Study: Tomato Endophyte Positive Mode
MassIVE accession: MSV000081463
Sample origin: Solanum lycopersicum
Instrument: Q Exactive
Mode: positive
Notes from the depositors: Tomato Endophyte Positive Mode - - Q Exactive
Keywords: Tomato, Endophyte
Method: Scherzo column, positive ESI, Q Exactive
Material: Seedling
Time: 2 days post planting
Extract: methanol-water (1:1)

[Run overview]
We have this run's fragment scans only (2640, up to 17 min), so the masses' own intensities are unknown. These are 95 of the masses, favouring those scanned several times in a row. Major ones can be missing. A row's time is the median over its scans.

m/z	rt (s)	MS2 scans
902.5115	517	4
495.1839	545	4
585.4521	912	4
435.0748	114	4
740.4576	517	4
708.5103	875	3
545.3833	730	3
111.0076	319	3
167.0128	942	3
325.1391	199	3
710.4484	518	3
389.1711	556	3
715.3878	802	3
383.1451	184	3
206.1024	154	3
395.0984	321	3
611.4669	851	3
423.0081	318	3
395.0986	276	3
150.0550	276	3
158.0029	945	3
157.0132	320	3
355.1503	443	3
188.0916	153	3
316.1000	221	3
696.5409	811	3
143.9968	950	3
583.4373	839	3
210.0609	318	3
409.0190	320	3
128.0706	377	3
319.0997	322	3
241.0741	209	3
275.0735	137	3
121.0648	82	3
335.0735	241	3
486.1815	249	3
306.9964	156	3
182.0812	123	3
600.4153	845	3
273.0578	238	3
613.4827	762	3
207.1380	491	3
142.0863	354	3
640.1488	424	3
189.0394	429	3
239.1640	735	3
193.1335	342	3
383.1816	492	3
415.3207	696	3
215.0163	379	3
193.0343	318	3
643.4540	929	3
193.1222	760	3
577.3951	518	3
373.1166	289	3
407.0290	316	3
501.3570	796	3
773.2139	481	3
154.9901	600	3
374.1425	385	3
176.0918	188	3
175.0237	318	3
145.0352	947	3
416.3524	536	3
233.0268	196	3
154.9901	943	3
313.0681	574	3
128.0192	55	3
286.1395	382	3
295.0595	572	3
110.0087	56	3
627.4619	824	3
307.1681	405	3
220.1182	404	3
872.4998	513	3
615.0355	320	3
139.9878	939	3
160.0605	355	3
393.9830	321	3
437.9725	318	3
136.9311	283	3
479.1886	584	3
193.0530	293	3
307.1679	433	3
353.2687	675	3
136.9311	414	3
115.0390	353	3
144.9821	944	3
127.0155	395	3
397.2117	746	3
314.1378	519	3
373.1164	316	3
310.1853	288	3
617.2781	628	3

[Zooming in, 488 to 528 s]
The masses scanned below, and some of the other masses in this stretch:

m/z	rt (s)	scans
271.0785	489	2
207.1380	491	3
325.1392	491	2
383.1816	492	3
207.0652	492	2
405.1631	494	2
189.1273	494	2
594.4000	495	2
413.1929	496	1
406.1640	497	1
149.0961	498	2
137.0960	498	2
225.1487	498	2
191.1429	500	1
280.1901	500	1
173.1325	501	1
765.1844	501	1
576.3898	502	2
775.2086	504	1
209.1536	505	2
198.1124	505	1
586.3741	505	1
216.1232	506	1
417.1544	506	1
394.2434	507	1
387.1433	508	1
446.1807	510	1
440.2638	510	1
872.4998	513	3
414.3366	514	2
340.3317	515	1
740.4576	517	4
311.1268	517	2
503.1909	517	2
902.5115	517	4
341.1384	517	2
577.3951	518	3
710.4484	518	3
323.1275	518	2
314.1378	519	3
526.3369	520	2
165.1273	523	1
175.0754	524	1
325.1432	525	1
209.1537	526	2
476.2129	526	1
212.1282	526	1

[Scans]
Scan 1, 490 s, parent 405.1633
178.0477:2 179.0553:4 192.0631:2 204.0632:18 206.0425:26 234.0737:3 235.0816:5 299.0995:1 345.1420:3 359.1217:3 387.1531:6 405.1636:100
Tentative composition C18H26N2NaO7+. This ion alone may not settle the call. (p = 0.53).
Peak assignments: m/z 405.1636 C18H26N2NaO7+ precursor; m/z 387.1531 C18H24N2NaO6+; m/z 359.1217 C16H20N2NaO6+; m/z 345.1420 C16H22N2NaO5+; m/z 299.0995 C14H16N2NaO4+; m/z 235.0816 C9H15O7+; m/z 234.0737 C10H13NNaO4+; m/z 206.0425 C8H9NNaO4+; m/z 204.0632 C9H11NNaO3+; m/z 192.0631 C8H11NNaO3+; m/z 179.0553 C6H11O6+; m/z 178.0477 C7H9NNaO3+

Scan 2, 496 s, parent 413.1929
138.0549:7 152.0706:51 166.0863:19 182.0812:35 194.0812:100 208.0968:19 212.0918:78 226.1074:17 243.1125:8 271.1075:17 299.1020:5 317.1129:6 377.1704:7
Small ions: 152.0706 C8H10NO2+, 138.0549 C7H8NO2+.

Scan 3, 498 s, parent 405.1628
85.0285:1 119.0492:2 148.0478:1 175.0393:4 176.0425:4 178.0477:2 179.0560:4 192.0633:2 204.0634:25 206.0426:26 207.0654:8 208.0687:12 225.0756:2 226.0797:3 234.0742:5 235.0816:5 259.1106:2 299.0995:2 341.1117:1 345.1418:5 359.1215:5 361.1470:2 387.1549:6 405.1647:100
Neutral losses: C2H6O to 359.1215, C2H4O2 to 345.1418. Candidate ion formulas, none certain: C18H26N2NaO7+, score 0.70. Top candidate: [M+Na]+ of C18H26N2O7. Under C18H26N2NaO7+: fragment formulas: 359.1215 C16H20N2NaO6+, 345.1418 C16H22N2NaO5+, 299.0995 C14H16N2NaO4+, 235.0816 C9H15O7+, 234.0742 C10H13NNaO4+, 225.0756 C11H13O5+, 207.0654 C11H11O4+, 206.0426 C8H9NNaO4+, 204.0634 C9H11NNaO3+, 192.0633 C8H11NNaO3+, 179.0560 C6H11O6+, 178.0477 C7H9NNaO3+, 175.0393 C10H7O3+, 119.0492 C8H7O+, 85.0285 C4H5O2+.

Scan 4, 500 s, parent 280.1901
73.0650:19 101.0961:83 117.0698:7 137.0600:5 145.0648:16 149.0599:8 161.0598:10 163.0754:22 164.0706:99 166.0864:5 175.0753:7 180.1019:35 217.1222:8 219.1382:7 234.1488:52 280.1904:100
Likely formula C16H25NO3 ([M+H]+, ion C16H26NO3+). (p = 0.74).
Candidates for C16H25NO3 [M+H]+, with the chance of each: CCOC(CC1NCCc2cc(O)c(O)cc21)C(C)C (in silico) (0.11); not listed (0.89)
Peak assignments: m/z 280.1904 C16H26NO3+ precursor; m/z 234.1488 C14H20NO2+; m/z 219.1382 C14H19O2+; m/z 217.1222 C14H17O2+; m/z 180.1019 C10H14NO2+; m/z 166.0864 C9H12NO2+; m/z 164.0706 C9H10NO2+; m/z 163.0754 C10H11O2+; m/z 149.0599 C9H9O2+; m/z 145.0648 C10H9O+; m/z 137.0600 C8H9O2+; m/z 117.0698 C9H9+; m/z 101.0961 C6H13O+; m/z 73.0650 C4H9O+

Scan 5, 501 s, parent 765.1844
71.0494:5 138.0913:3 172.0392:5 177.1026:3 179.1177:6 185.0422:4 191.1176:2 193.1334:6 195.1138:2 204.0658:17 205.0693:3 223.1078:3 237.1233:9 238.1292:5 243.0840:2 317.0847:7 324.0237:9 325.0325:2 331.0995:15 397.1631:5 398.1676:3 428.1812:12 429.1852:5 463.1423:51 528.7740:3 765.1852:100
Likely formula C32H38O20 ([M+Na]+, ion C32H38NaO20+). (p = 0.79). Class: Flavonoids.
Candidates for C32H38O20 [M+Na]+, with the chance of each: CC1OC(OCC2OC(Oc3c(-c4ccc(O)c(O)c4)oc4cc(O)cc(O)c4c3=O)C(O)C(OC3OCC(O)(CO)C3O)C2O)C(O)C(O)C1O (0.15); Helicianeoide B, CC1OC(Oc2c(-c3ccc(O)c(O)c3)oc3cc(O)cc(O)c3c2=O)C(OC2OC(COC3OCC(O)C(O)C3O)C(O)C(O)C2O)C(O)C1O (0.10); CC1OC(Oc2c(-c3ccc(O)c(O)c3)oc3cc(O)cc(O)c3c2=O)C(OC2OC(CO)C(O)C(O)C2O)C(OC2OCC(O)C(O)C2O)C1O (0.08); CC1OC(OCC2OC(Oc3c(-c4ccc(O)c(O)c4)oc4cc(O)cc(O)c4c3=O)C(OC3OCC(O)(CO)C3O)C(O)C2O)C(O)C(O)C1O (0.05); not listed (0.62)
Peak assignments: m/z 765.1852 C32H38NaO20+ precursor; m/z 463.1423 C17H28NaO13+; m/z 331.0995 C12H20NaO9+; m/z 325.0325 C15H10NaO7+; m/z 324.0237 C15H9NaO7+•; m/z 317.0847 C11H18NaO9+; m/z 243.0840 C9H16NaO6+; m/z 185.0422 C6H10NaO5+; m/z 71.0494 C4H7O+

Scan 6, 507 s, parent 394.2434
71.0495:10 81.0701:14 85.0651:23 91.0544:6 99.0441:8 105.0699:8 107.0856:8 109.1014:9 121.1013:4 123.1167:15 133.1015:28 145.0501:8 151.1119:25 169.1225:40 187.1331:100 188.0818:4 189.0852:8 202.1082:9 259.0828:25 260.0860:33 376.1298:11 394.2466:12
Likely formula C18H32O8 ([M+NH4]+, ion C18H36NO8+). (p = 0.86).
Peak assignments: m/z 394.2466 C18H36NO8+ precursor; m/z 202.1082 C9H16NO4+; m/z 187.1331 C10H19O3+; m/z 169.1225 C10H17O2+; m/z 151.1119 C10H15O+; m/z 145.0501 C6H9O4+; m/z 133.1015 C10H13+; m/z 123.1167 C9H15+; m/z 121.1013 C9H13+; m/z 109.1014 C8H13+; m/z 107.0856 C8H11+; m/z 105.0699 C8H9+; m/z 99.0441 C5H7O2+; m/z 91.0544 C7H7+; m/z 85.0651 C5H9O+; m/z 81.0701 C6H9+; m/z 71.0495 C4H7O+

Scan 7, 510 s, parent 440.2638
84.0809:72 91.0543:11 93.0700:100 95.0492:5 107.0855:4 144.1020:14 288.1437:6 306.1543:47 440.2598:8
Tentative composition C23H38NO7+. (p = 0.60).
Peak assignments: m/z 440.2598 C23H38NO7+ precursor; m/z 306.1543 C13H24NO7+; m/z 288.1437 C13H22NO6+; m/z 144.1020 C7H14NO2+; m/z 107.0855 C8H11+; m/z 95.0492 C6H7O+; m/z 93.0700 C7H9+; m/z 91.0543 C7H7+; m/z 84.0809 C5H10N+

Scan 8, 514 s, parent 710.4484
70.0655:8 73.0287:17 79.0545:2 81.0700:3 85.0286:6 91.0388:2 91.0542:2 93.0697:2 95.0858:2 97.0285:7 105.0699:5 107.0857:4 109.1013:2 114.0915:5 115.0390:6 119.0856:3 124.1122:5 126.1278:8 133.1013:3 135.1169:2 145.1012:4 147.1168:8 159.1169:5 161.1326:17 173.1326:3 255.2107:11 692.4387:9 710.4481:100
Tentatively CC1CCC2(NC1)OC1CC3C4CCC5CC(OC6OC(CO)C(OC7OCC(O)C(O)C7O)C(O)C6O)CCC5(C)C4CCC3(C)C1C2C or a related isomer (C38H63NO11, [M+H]+). (p = 0.51). Class: Steroids and steroid derivatives.
Candidates for C38H63NO11 [M+H]+, with the chance of each: CC1CCC2(NC1)OC1CC3C4CCC5CC(OC6OC(CO)C(OC7OCC(O)C(O)C7O)C(O)C6O)CCC5(C)C4CCC3(C)C1C2C (0.33); CC1CCC2(NC1)OC1CC3C4CCC5CC(OC6OC(CO)C(O)C(OC7OCC(O)C(O)C7O)C6O)CCC5(C)C4CCC3(C)C1C2C (0.04); CC1CCC2(NC1)OC1CC3C4CCC5CC(OC6OC(COC7OCC(O)C(O)C7O)C(O)C(O)C6O)CCC5(C)C4CCC3(C)C1C2C (0.03); not listed (0.60)
Peak assignments: m/z 710.4481 C38H64NO11+ precursor; m/z 692.4387 C38H62NO10+; m/z 255.2107 C19H27+; m/z 173.1326 C13H17+; m/z 161.1326 C12H17+; m/z 159.1169 C12H15+; m/z 147.1168 C11H15+; m/z 145.1012 C11H13+; m/z 135.1169 C10H15+; m/z 133.1013 C10H13+; m/z 126.1278 C8H16N+; m/z 124.1122 C8H14N+; m/z 119.0856 C9H11+; m/z 115.0390 C5H7O3+; m/z 114.0915 C6H12NO+; m/z 109.1013 C8H13+; m/z 107.0857 C8H11+; m/z 105.0699 C8H9+; m/z 97.0285 C5H5O2+; m/z 95.0858 C7H11+; m/z 93.0697 C7H9+; m/z 91.0542 C7H7+; m/z 91.0388 C3H7O3+; m/z 85.0286 C4H5O2+; m/z 81.0700 C6H9+; m/z 79.0545 C6H7+; m/z 73.0287 C3H5O2+; m/z 70.0655 C4H8N+

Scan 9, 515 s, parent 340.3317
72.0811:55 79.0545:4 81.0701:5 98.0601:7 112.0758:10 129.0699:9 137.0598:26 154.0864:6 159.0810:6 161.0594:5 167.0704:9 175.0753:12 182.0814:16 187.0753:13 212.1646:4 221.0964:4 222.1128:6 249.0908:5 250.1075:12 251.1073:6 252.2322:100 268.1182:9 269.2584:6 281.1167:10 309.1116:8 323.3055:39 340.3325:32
Likely formula C20H41N3O ([M+H]+, ion C20H42N3O+). (p = 0.76).
Peak assignments: m/z 340.3325 C20H42N3O+ precursor; m/z 323.3055 C20H39N2O+; m/z 269.2584 C16H33N2O+; m/z 252.2322 C16H30NO+; m/z 129.0699 C10H9+; m/z 112.0758 C6H10NO+; m/z 98.0601 C5H8NO+; m/z 81.0701 C6H9+; m/z 79.0545 C6H7+; m/z 72.0811 C4H10N+

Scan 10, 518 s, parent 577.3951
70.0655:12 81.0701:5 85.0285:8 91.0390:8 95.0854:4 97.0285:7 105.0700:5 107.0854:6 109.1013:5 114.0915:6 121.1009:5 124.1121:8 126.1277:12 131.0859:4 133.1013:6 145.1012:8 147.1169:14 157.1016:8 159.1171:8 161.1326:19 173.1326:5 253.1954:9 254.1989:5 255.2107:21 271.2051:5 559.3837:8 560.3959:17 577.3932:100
Tentative composition C33H54NO7+. The selected precursor is its M+1 isotope peak. (p = 0.75)

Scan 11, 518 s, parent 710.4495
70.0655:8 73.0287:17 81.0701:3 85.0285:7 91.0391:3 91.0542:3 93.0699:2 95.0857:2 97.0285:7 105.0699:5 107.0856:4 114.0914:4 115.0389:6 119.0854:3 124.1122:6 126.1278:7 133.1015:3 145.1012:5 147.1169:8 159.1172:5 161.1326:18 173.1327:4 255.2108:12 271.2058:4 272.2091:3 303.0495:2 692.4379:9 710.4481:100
Tentatively CC1CCC2(NC1)OC1CC3C4CCC5CC(OC6OC(CO)C(OC7OCC(O)C(O)C7O)C(O)C6O)CCC5(C)C4CCC3(C)C1C2C or a related isomer (C38H63NO11, [M+H]+). (p = 0.51). Class: Steroids and steroid derivatives.
Candidates for C38H63NO11 [M+H]+, with the chance of each: CC1CCC2(NC1)OC1CC3C4CCC5CC(OC6OC(CO)C(OC7OCC(O)C(O)C7O)C(O)C6O)CCC5(C)C4CCC3(C)C1C2C (0.33); CC1CCC2(NC1)OC1CC3C4CCC5CC(OC6OC(CO)C(O)C(OC7OCC(O)C(O)C7O)C6O)CCC5(C)C4CCC3(C)C1C2C (0.04); CC1CCC2(NC1)OC1CC3C4CCC5CC(OC6OC(COC7OCC(O)C(O)C7O)C(O)C(O)C6O)CCC5(C)C4CCC3(C)C1C2C (0.03); not listed (0.60)
Peak assignments: m/z 710.4481 C38H64NO11+ precursor; m/z 692.4379 C38H62NO10+; m/z 303.0495 C15H11O7+; m/z 271.2058 C19H27O+; m/z 255.2108 C19H27+; m/z 173.1327 C13H17+; m/z 161.1326 C12H17+; m/z 159.1172 C12H15+; m/z 147.1169 C11H15+; m/z 145.1012 C11H13+; m/z 133.1015 C10H13+; m/z 126.1278 C8H16N+; m/z 124.1122 C8H14N+; m/z 119.0854 C9H11+; m/z 115.0389 C5H7O3+; m/z 114.0914 C6H12NO+; m/z 107.0856 C8H11+; m/z 105.0699 C8H9+; m/z 97.0285 C5H5O2+; m/z 95.0857 C7H11+; m/z 93.0699 C7H9+; m/z 91.0542 C7H7+; m/z 91.0391 C3H7O3+; m/z 85.0285 C4H5O2+; m/z 81.0701 C6H9+; m/z 73.0287 C3H5O2+; m/z 70.0655 C4H8N+

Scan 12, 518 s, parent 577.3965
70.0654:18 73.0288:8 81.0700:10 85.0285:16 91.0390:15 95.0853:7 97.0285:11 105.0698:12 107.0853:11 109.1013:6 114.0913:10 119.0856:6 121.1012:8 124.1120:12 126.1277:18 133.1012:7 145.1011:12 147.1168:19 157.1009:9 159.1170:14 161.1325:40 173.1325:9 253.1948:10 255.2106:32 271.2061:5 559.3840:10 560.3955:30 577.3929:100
Small ions: 173.1325 C13H17+, 161.1325 C12H17+, 159.1170 C12H15+, 157.1009 C12H13+, 147.1168 C11H15+, 145.1011 C11H13+, 133.1012 C10H13+, 126.1277 C8H16N+, 124.1120 C8H14N+, 121.1012 C9H13+, 119.0856 C9H11+, 114.0913 C6H12NO+, 109.1013 C8H13+, 107.0853 C8H11+, 105.0698 C8H9+, 97.0285 C5H5O2+, 95.0853 C7H11+, 91.0390 C3H7O3+, 85.0285 C4H5O2+, 81.0700 C6H9+, 73.0288 C3H5O2+, 70.0654 C4H8N+. Possible markers: 70.0654 (proline immonium). Candidate ion formulas, none certain: C31H53N4O6+, score 0.18; C29H58N2O7P+, score 0.12.

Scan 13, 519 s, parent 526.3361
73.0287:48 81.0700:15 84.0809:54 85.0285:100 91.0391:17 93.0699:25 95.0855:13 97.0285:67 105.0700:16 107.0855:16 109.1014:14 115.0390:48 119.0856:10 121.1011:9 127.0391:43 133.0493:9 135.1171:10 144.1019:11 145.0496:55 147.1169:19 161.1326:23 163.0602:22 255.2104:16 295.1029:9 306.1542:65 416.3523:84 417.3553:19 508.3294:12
Tentative composition C28H48NO8+. A better scan would help confirm this. (p = 0.83).
Peak assignments: m/z 306.1542 C13H24NO7+; m/z 255.2104 C19H27+; m/z 163.0602 C6H11O5+; m/z 161.1326 C12H17+; m/z 147.1169 C11H15+; m/z 145.0496 C6H9O4+; m/z 144.1019 C7H14NO2+; m/z 135.1171 C10H15+; m/z 133.0493 C5H9O4+; m/z 127.0391 C6H7O3+; m/z 121.1011 C9H13+; m/z 119.0856 C9H11+; m/z 115.0390 C5H7O3+; m/z 109.1014 C8H13+; m/z 107.0855 C8H11+; m/z 105.0700 C8H9+; m/z 97.0285 C5H5O2+; m/z 95.0855 C7H11+; m/z 93.0699 C7H9+; m/z 91.0391 C3H7O3+; m/z 85.0285 C4H5O2+; m/z 84.0809 C5H10N+; m/z 81.0700 C6H9+; m/z 73.0287 C3H5O2+

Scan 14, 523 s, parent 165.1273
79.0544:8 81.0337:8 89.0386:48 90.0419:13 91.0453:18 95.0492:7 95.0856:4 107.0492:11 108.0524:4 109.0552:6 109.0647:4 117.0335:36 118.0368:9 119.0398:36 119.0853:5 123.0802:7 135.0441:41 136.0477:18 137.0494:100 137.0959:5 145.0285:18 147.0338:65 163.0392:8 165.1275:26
Tentative composition C11H17O+. Some main peaks are unassigned, so the spectrum may be mixed.

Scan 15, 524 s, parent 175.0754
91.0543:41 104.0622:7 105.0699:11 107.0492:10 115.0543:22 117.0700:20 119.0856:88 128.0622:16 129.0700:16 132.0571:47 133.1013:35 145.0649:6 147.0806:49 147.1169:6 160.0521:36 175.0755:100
The ion is C11H11O2+. (p = 1.00).
Peak assignments: m/z 175.0755 C11H11O2+ precursor; m/z 160.0521 C10H8O2+•; m/z 147.0806 C10H11O+; m/z 145.0649 C10H9O+; m/z 132.0571 C9H8O+•; m/z 129.0700 C10H9+; m/z 128.0622 C10H8+•; m/z 119.0856 C9H11+; m/z 117.0700 C9H9+; m/z 115.0543 C9H7+; m/z 107.0492 C7H7O+; m/z 105.0699 C8H9+; m/z 91.0543 C7H7+

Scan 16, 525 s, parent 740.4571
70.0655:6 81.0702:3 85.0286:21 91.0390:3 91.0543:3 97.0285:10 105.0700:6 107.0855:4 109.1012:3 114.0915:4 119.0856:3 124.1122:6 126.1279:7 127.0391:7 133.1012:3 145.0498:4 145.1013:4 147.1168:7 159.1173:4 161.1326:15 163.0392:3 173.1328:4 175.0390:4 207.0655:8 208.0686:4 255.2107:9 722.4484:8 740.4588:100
Likely formula C39H65NO12 ([M+H]+, ion C39H66NO12+). (p = 0.98). Class: Steroids and steroid derivatives.
Peak assignments: m/z 740.4588 C39H66NO12+ precursor; m/z 722.4484 C39H64NO11+; m/z 255.2107 C19H27+; m/z 207.0655 C11H11O4+; m/z 175.0390 C10H7O3+; m/z 173.1328 C13H17+; m/z 163.0392 C9H7O3+; m/z 161.1326 C12H17+; m/z 159.1173 C12H15+; m/z 147.1168 C11H15+; m/z 145.1013 C11H13+; m/z 145.0498 C6H9O4+; m/z 133.1012 C10H13+; m/z 127.0391 C6H7O3+; m/z 126.1279 C8H16N+; m/z 124.1122 C8H14N+; m/z 119.0856 C9H11+; m/z 114.0915 C6H12NO+; m/z 109.1012 C8H13+; m/z 107.0855 C8H11+; m/z 105.0700 C8H9+; m/z 97.0285 C5H5O2+; m/z 91.0543 C7H7+; m/z 91.0390 C3H7O3+; m/z 85.0286 C4H5O2+; m/z 81.0702 C6H9+; m/z 70.0655 C4H8N+

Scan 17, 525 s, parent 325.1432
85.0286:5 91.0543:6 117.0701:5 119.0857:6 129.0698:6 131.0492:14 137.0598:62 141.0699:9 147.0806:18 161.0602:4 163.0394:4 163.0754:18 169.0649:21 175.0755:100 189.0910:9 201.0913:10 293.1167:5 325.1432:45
The ion is C20H21O4+. (p = 0.99).
Peak assignments: m/z 325.1432 C20H21O4+ precursor; m/z 293.1167 C19H17O3+; m/z 201.0913 C13H13O2+; m/z 189.0910 C12H13O2+; m/z 175.0755 C11H11O2+; m/z 169.0649 C12H9O+; m/z 163.0754 C10H11O2+; m/z 163.0394 C9H7O3+; m/z 161.0602 C10H9O2+; m/z 147.0806 C10H11O+; m/z 141.0699 C11H9+; m/z 137.0598 C8H9O2+; m/z 131.0492 C9H7O+; m/z 129.0698 C10H9+; m/z 119.0857 C9H11+; m/z 117.0701 C9H9+; m/z 91.0543 C7H7+; m/z 85.0286 C4H5O2+

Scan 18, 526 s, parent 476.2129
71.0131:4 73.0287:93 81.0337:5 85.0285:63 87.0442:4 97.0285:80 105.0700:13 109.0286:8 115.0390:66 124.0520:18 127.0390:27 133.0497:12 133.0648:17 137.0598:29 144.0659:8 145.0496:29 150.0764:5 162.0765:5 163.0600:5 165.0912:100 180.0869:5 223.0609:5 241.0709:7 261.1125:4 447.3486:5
Likely formula C21H30O11 ([M+NH4]+, ion C21H34NO11+). (p = 0.99). Class: Organooxygen compounds.
Candidates for C21H30O11 [M+NH4]+, with the chance of each: Gein, C=CCc1ccc(OC2OC(COC3OCC(O)C(O)C3O)C(O)C(O)C2O)c(OC)c1 (0.44); not listed (0.56)
Peak assignments: m/z 261.1125 C15H17O4+; m/z 241.0709 C11H13O6+; m/z 223.0609 C11H11O5+; m/z 180.0869 C6H14NO5+; m/z 165.0912 C10H13O2+; m/z 163.0600 C6H11O5+; m/z 162.0765 C6H12NO4+; m/z 150.0764 C5H12NO4+; m/z 145.0496 C6H9O4+; m/z 137.0598 C8H9O2+; m/z 133.0648 C9H9O+; m/z 133.0497 C5H9O4+; m/z 127.0390 C6H7O3+; m/z 124.0520 C7H8O2+•; m/z 115.0390 C5H7O3+; m/z 109.0286 C6H5O2+; m/z 105.0700 C8H9+; m/z 97.0285 C5H5O2+; m/z 87.0442 C4H7O2+; m/z 85.0285 C4H5O2+; m/z 81.0337 C5H5O+; m/z 73.0287 C3H5O2+; m/z 71.0131 C3H3O2+

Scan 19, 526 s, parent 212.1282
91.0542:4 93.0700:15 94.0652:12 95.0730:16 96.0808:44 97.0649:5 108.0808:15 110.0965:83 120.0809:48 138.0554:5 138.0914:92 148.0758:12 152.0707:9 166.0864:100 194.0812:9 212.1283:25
Likely formula C11H17NO3 ([M+H]+, ion C11H18NO3+). (p = 0.91).
Peak assignments: m/z 212.1283 C11H18NO3+ precursor; m/z 166.0864 C9H12NO2+; m/z 152.0707 C8H10NO2+; m/z 148.0758 C9H10NO+; m/z 138.0914 C8H12NO+; m/z 138.0554 C7H8NO2+; m/z 120.0809 C8H10N+; m/z 110.0965 C7H12N+; m/z 108.0808 C7H10N+; m/z 97.0649 C6H9O+; m/z 96.0808 C6H10N+; m/z 94.0652 C6H8N+; m/z 93.0700 C7H9+; m/z 91.0542 C7H7+

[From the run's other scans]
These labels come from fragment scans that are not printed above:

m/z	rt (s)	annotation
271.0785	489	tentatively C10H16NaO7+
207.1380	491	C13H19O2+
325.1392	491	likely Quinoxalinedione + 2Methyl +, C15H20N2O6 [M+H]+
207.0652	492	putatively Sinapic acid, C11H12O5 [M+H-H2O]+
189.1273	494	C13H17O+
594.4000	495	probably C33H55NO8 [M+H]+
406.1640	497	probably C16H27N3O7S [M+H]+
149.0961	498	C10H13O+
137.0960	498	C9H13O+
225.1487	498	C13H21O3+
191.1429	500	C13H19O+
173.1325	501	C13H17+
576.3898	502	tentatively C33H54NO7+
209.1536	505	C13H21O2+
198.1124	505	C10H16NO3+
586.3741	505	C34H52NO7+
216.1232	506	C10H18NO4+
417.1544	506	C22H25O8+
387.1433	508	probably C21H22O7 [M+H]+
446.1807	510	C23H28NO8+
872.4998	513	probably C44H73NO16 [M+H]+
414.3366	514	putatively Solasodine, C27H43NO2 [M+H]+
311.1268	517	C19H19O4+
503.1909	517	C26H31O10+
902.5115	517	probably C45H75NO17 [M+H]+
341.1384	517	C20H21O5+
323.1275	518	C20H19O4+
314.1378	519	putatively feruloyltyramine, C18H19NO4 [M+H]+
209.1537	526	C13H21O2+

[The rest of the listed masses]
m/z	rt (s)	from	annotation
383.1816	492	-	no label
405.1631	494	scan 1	tentatively C18H26N2NaO7+
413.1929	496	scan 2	no label
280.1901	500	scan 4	probably C16H25NO3 [M+H]+
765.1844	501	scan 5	probably C32H38O20 [M+Na]+
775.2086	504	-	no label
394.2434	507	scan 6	probably C18H32O8 [M+NH4]+
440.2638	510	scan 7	tentatively C23H38NO7+
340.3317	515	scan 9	probably C20H41N3O [M+H]+
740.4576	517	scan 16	probably C39H65NO12 [M+H]+
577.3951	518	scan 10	perhaps an isotope peak of C33H54NO7+
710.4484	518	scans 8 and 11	tentatively CC1CCC2(NC1)OC1CC3C4CCC5CC(OC6OC(CO)C(OC7OCC(O)C(O)C7O)C(O)C6O)CCC5(C)C4CCC3(C)C1C2C or an isomer, C38H63NO11 [M+H]+
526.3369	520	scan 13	tentatively C28H48NO8+
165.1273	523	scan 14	tentatively C11H17O+ (the spectrum may be mixed)
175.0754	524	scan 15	C11H11O2+
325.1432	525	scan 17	C20H21O4+
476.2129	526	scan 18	probably C21H30O11 [M+NH4]+
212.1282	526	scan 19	probably C11H17NO3 [M+H]+